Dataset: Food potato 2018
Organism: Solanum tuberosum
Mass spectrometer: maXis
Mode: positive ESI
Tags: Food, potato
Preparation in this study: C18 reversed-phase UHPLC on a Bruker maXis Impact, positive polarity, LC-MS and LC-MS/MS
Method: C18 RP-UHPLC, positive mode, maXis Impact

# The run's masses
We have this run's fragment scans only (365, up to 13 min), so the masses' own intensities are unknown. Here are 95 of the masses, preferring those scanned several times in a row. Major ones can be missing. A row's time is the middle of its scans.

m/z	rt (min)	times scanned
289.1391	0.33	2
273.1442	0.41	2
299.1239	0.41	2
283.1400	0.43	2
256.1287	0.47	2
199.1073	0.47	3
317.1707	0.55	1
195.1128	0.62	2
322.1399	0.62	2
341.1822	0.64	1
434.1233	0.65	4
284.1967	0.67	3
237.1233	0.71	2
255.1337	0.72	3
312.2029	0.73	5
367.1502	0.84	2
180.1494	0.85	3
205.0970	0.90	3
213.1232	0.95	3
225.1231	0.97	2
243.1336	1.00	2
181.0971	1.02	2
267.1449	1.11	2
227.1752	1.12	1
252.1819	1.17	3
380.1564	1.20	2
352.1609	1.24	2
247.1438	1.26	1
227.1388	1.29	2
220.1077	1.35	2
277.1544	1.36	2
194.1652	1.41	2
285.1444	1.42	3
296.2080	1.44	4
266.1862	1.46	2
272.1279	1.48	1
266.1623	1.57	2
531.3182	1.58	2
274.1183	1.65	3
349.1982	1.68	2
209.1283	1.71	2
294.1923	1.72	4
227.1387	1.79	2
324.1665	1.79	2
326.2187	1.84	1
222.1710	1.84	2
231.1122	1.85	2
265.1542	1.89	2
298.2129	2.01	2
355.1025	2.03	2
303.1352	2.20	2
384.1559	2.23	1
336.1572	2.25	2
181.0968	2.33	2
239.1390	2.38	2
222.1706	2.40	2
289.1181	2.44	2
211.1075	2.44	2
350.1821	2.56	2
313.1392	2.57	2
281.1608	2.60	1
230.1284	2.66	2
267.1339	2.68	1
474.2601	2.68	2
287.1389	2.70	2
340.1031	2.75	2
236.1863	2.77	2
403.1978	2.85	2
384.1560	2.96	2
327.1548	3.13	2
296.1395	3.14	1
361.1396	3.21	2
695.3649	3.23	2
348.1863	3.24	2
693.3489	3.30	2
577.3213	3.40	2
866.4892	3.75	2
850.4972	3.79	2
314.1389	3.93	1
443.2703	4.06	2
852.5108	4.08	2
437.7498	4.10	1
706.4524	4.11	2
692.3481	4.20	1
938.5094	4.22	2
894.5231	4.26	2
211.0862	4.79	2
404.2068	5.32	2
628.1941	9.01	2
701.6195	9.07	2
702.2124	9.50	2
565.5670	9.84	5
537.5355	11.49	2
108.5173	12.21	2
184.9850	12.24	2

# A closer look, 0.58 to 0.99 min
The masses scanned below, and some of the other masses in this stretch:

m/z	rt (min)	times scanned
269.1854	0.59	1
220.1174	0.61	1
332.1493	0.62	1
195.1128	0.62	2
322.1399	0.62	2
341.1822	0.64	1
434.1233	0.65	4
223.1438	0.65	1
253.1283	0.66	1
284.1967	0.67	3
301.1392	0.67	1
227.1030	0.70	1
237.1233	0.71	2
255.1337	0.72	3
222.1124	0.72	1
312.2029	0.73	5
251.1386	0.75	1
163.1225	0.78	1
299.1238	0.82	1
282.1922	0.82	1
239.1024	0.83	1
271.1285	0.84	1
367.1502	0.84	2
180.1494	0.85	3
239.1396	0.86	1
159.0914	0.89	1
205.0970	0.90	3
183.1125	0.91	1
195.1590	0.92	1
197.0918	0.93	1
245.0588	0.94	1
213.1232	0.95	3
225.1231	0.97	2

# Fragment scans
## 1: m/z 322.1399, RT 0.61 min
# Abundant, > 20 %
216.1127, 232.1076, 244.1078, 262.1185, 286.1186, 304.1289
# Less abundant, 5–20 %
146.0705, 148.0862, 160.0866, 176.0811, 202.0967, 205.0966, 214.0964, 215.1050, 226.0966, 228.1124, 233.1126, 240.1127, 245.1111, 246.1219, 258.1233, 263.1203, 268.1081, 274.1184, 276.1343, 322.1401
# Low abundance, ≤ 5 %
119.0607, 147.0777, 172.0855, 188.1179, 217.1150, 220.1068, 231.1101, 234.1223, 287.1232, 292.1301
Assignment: Ion C15H20N3O5+, likely [M+H]+ of C15H19N3O5; structure open.

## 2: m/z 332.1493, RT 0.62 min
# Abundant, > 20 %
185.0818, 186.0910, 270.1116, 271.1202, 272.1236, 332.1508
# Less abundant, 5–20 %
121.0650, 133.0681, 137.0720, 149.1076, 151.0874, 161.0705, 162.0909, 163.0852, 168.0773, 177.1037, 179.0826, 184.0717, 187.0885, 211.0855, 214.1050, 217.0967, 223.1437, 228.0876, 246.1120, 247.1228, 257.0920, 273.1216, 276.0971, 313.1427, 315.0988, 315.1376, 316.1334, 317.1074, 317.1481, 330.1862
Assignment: Precursor loses C6H10O4 to 186.0910. Fragments with one fitting formula: 121.0650 C8H9O+. No confident formula. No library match.

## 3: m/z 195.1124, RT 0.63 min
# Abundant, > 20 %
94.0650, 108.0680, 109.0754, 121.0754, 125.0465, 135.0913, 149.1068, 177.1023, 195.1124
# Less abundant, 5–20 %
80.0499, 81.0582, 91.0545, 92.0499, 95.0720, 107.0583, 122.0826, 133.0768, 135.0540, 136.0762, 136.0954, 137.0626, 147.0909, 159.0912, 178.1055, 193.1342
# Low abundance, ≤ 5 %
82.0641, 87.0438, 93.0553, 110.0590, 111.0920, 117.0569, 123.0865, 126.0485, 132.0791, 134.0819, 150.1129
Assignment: Ion C10H15N2O2+, likely [M+H]+ of C10H14N2O2; structure open. Class: Carboxylic acids and derivatives.

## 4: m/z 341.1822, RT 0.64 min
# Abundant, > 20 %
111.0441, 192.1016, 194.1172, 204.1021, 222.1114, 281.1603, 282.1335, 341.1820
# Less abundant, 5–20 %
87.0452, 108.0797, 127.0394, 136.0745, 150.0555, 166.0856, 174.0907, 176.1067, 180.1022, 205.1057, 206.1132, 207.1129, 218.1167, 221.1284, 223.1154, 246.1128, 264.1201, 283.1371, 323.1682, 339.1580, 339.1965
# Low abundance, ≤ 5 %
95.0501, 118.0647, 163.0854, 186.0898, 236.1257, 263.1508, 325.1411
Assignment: Formula only (level 4): C15H24N4O5, [M+H]+.

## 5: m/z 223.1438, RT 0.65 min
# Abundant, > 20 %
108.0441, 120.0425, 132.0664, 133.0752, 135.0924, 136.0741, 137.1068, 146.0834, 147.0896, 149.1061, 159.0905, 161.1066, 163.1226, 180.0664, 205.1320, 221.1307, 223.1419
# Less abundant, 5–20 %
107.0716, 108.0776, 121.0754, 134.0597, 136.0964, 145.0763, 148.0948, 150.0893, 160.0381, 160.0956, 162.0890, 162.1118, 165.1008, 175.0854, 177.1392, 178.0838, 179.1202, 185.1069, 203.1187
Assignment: Ion formula C12H19N2O2+; adduct and structure open. Possibly formed in the source.

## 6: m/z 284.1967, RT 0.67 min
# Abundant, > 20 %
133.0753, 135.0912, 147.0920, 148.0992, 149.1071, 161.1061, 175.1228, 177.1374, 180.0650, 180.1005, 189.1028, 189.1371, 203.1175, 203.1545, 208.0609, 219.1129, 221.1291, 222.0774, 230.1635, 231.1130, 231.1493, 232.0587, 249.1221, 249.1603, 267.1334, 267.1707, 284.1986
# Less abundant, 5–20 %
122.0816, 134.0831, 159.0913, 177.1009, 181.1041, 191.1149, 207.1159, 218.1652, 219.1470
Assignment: Precursor loses 3 H2O to 230.1635. Tentative composition C14H26N3O3+. This scan alone may not settle the call.

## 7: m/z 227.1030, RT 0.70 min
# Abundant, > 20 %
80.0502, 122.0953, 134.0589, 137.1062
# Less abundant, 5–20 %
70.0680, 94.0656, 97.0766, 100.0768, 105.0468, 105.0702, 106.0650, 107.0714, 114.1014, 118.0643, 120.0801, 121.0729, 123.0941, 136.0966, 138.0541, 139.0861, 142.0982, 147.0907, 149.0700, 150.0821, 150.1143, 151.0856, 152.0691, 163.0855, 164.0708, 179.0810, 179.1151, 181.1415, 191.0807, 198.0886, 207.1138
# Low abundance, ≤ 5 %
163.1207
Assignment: Assigned ions: 137.1062 C8H13N2+, 134.0589 C8H8NO+, 122.0953 C8H12N+. Tentative composition C10H15N2O4+.
Possible structures for C10H14N2O4 [M+H]+ (probability): Porphobilinogen, NCc1[nH]cc(CCC(=O)O)c1CC(=O)O (0.35) | something else (0.65)

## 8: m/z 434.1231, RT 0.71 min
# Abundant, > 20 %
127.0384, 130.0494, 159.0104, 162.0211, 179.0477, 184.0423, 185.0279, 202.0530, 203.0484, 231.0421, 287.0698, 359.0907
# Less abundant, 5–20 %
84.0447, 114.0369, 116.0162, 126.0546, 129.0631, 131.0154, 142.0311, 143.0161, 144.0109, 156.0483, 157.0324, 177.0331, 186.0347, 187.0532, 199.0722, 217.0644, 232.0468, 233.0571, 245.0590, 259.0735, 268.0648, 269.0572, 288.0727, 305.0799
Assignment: Precursor loses C2H5NO2 to 359.0907, C5H7NO3 to 305.0799, C8H13NO5 to 231.0421. Fragment formulas: 287.0698 C11H15N2O5S+, 184.0423 C8H10NO2S+. Ion C16H24N3O9S+, likely [M+H]+ of C16H23N3O9S; structure open. Class: Carboxylic acids and derivatives.

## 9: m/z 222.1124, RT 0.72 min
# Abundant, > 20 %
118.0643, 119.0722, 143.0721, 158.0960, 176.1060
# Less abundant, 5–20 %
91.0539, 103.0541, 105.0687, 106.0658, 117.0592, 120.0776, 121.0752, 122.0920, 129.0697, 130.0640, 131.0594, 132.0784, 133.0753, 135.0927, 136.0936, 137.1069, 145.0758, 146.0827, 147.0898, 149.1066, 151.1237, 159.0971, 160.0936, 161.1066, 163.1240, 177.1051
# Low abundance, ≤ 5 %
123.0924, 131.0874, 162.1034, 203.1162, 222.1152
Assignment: Precursor loses CH2O2 to 176.1060, CH2O2 + H2O to 158.0960. Fragment formulas: 176.1060 C11H14NO+, 158.0960 C11H12N+, 118.0643 C8H8N+. Tentatively 2-(2-oxopropylamino)-3-phenylpropanoic acid, CC(=O)CNC(Cc1ccccc1)C(=O)O (C12H15NO3, [M+H]+). Class: Carboxylic acids and derivatives.
Possible structures for C12H15NO3 [M+H]+ (probability): 2-(2-oxopropylamino)-3-phenylpropanoic acid, CC(=O)CNC(Cc1ccccc1)C(=O)O (0.60) | something else (0.40)

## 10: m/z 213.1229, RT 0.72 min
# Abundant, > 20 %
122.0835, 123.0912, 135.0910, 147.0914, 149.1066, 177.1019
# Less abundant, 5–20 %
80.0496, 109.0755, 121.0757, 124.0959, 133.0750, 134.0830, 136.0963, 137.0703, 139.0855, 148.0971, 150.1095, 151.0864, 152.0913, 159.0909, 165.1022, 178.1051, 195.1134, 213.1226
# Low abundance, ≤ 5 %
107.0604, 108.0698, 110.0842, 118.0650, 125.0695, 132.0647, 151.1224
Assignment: Fragment formulas: 177.1019 C10H13N2O+, 151.0864 C8H11N2O+, 149.1066 C9H13N2+, 147.0914 C9H11N2+, 135.0910 C8H11N2+, 123.0912 C7H11N2+. Ion C10H17N2O3+, likely [M+H]+ of C10H16N2O3; structure open. Class: Diazines.
Possible structures for C10H16N2O3 [M+H]+ (probability): 4-(5,6-dimethylpyrazin-2-yl)butane-1,2,3-triol, Cc1ncc(CC(O)C(O)CO)nc1C (0.13) | Cc1cnc(C)c(CC(O)C(O)CO)n1 (in silico) (0.06) | Cc1cnc(CC(O)C(O)CO)c(C)n1 (in silico) (0.03) | something else (0.78)

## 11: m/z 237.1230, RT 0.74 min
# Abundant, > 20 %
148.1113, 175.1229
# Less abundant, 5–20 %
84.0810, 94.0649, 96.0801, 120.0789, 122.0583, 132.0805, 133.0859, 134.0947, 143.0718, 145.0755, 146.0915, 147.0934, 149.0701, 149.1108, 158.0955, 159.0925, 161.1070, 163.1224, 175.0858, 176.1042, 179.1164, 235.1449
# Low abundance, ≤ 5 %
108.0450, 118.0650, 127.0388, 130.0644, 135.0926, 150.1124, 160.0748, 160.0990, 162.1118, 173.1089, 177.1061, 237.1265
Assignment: Peaks explained: 175.1229 C11H15N2+, 161.1070 C10H13N2+, 148.1113 C10H14N+. Ion C12H17N2O3+, likely [M+H]+ of C12H16N2O3; structure open.

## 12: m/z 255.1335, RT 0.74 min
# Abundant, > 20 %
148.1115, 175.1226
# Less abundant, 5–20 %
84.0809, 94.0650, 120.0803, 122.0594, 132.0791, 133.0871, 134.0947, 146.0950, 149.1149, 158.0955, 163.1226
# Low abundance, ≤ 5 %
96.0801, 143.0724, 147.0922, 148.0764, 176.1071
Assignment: Assigned product ions: 175.1226 C11H15N2+, 148.1115 C10H14N+, 120.0803 C8H10N+. Ion C12H19N2O4+, likely [M+H]+ of C12H18N2O4; structure open.

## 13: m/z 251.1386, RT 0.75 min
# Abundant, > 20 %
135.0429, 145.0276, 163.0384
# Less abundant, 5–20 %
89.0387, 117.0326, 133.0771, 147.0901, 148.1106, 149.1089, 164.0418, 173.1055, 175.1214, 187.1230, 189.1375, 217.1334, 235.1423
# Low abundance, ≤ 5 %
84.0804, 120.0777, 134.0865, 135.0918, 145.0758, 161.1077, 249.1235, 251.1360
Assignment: Fragment formulas: 187.1230 C12H15N2+, 175.1214 C11H15N2+, 163.0384 C9H7O3+, 148.1106 C10H14N+, 135.0429 C8H7O2+, 117.0326 C8H5O+. Likely Caffeoyl putrescin, NCCCCNC(=O)C=Cc1ccc(O)c(O)c1 or a close isomer (C13H18N2O3, [M+H]+). Class: Cinnamic acids and derivatives.
Possible structures for C13H18N2O3 [M+H]+ (probability): Caffeoyl putrescin, NCCCCNC(=O)C=Cc1ccc(O)c(O)c1 (0.33) | something else (0.67)

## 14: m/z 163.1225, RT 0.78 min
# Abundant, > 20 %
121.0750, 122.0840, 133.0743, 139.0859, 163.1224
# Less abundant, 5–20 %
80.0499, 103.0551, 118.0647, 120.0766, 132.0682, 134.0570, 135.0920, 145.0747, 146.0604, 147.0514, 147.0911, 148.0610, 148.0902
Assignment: Precursor loses C3H6 to 121.0750. Ion C10H15N2+, likely [M+H]+ of C10H14N2; structure open. This scan alone may not settle the call.

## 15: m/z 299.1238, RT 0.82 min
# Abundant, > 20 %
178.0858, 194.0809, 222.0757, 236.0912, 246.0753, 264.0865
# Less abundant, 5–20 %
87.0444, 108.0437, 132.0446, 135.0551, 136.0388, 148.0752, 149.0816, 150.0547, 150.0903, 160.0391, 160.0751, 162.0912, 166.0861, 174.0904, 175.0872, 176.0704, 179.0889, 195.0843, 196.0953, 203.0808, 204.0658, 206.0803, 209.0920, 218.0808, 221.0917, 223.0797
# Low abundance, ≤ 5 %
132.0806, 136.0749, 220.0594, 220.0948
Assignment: Precursor loses H2O + NH3 to 264.0865. Assigned ions: 246.0753 C13H12NO4+, 222.0757 C11H12NO4+, 194.0809 C10H12NO3+, 178.0858 C10H12NO2+. Tentative composition C13H19N2O6+.

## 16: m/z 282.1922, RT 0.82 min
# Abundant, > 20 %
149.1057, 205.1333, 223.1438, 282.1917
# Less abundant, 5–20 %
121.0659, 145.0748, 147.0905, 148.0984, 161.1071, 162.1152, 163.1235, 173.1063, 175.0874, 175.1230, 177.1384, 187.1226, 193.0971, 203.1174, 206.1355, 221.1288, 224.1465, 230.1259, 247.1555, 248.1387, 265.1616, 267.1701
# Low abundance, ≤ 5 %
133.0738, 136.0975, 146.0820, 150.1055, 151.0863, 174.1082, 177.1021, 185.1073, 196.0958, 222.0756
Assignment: Fragments: 223.1438 C12H19N2O2+, 205.1333 C12H17N2O+, 187.1226 C12H15N2+. Tentative composition C13H24N5O2+.

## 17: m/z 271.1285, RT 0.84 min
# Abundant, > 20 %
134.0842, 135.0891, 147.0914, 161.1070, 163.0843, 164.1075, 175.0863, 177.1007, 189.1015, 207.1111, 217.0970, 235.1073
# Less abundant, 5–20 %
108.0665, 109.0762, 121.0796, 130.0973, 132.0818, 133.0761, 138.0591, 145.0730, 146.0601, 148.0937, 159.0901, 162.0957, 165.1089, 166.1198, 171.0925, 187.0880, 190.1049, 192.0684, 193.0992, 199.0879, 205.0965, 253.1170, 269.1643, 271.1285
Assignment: Assigned ions: 189.1015 C11H13N2O+, 161.1070 C10H13N2+, 147.0914 C9H11N2+. Ion C12H19N2O5+, likely [M+H]+ of C12H18N2O5; structure open.

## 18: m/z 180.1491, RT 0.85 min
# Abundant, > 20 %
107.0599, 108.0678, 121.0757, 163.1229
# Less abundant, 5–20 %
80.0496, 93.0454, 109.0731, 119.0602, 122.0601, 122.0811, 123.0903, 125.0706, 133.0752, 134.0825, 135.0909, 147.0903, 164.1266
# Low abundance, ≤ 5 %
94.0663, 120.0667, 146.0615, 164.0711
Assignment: Comes out with scan 14, and the two masses fit one molecule, C10H14N2, as [M+H]+ there and [M+NH4]+ here. That would make the ion C10H18N3+.

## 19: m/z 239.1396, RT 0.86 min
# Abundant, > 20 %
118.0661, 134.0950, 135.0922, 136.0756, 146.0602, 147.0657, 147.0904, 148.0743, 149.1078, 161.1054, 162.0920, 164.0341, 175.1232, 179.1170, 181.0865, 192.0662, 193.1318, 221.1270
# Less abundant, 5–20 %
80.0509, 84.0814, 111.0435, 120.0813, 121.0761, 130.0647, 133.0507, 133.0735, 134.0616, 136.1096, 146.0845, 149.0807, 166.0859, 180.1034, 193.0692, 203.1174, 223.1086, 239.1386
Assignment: Precursor loses H2O to 221.1270, 2 H2O to 203.1174, C2H4O2 to 179.1170, CH2O2 + H2O to 175.1232. Fragments: 175.1232 C11H15N2+, 148.0743 C9H10NO+, 134.0950 C9H12N+. Tentative composition C12H19N2O3+.

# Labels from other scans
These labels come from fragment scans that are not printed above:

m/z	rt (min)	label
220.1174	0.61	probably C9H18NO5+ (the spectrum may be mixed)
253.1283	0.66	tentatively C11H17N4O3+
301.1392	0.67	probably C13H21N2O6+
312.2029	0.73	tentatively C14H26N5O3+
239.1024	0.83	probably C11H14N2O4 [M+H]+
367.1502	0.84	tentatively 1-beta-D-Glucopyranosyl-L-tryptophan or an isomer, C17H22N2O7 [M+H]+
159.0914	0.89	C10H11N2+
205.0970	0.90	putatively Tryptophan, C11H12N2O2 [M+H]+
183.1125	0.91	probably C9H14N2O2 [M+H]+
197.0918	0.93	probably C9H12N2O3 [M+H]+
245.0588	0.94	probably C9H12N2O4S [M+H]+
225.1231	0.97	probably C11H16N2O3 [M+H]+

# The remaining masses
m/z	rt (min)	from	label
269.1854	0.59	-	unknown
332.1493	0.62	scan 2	unknown
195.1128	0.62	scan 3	probably C10H14N2O2 [M+H]+
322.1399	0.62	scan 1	probably C15H19N3O5 [M+H]+
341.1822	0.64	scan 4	probably C15H24N4O5 [M+H]+
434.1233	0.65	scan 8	probably C16H23N3O9S [M+H]+
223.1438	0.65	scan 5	C12H19N2O2+
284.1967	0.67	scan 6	tentatively C14H26N3O3+
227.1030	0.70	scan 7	tentatively C10H15N2O4+
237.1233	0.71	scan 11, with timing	probably [M+H-H2O]+ of the molecule that gives 255.1337 (C12H18N2O4)
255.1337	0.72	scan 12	probably C12H18N2O4 [M+H]+
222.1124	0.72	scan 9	tentatively 2-(2-oxopropylamino)-3-phenylpropanoic acid, C12H15NO3 [M+H]+
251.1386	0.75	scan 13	likely Caffeoyl putrescin or an isomer, C13H18N2O3 [M+H]+
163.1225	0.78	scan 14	probably C10H14N2 [M+H]+
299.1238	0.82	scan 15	tentatively C13H19N2O6+
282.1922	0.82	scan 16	tentatively C13H24N5O2+
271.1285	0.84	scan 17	probably C12H18N2O5 [M+H]+
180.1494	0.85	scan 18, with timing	probably [M+NH4]+ of the molecule that gives 163.1225 (C10H14N2)
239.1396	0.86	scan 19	tentatively C12H19N2O3+
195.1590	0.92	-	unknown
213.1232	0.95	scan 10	probably C10H16N2O3 [M+H]+

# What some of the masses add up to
- At 0.72 min, 2 masses probably come from one molecule, C12H18N2O4: 255.1337 [M+H]+ and 237.1233 [M+H-H2O]+.
- At 0.78 min, 2 masses probably come from one molecule, C10H14N2: 163.1225 [M+H]+ and 180.1494 [M+NH4]+.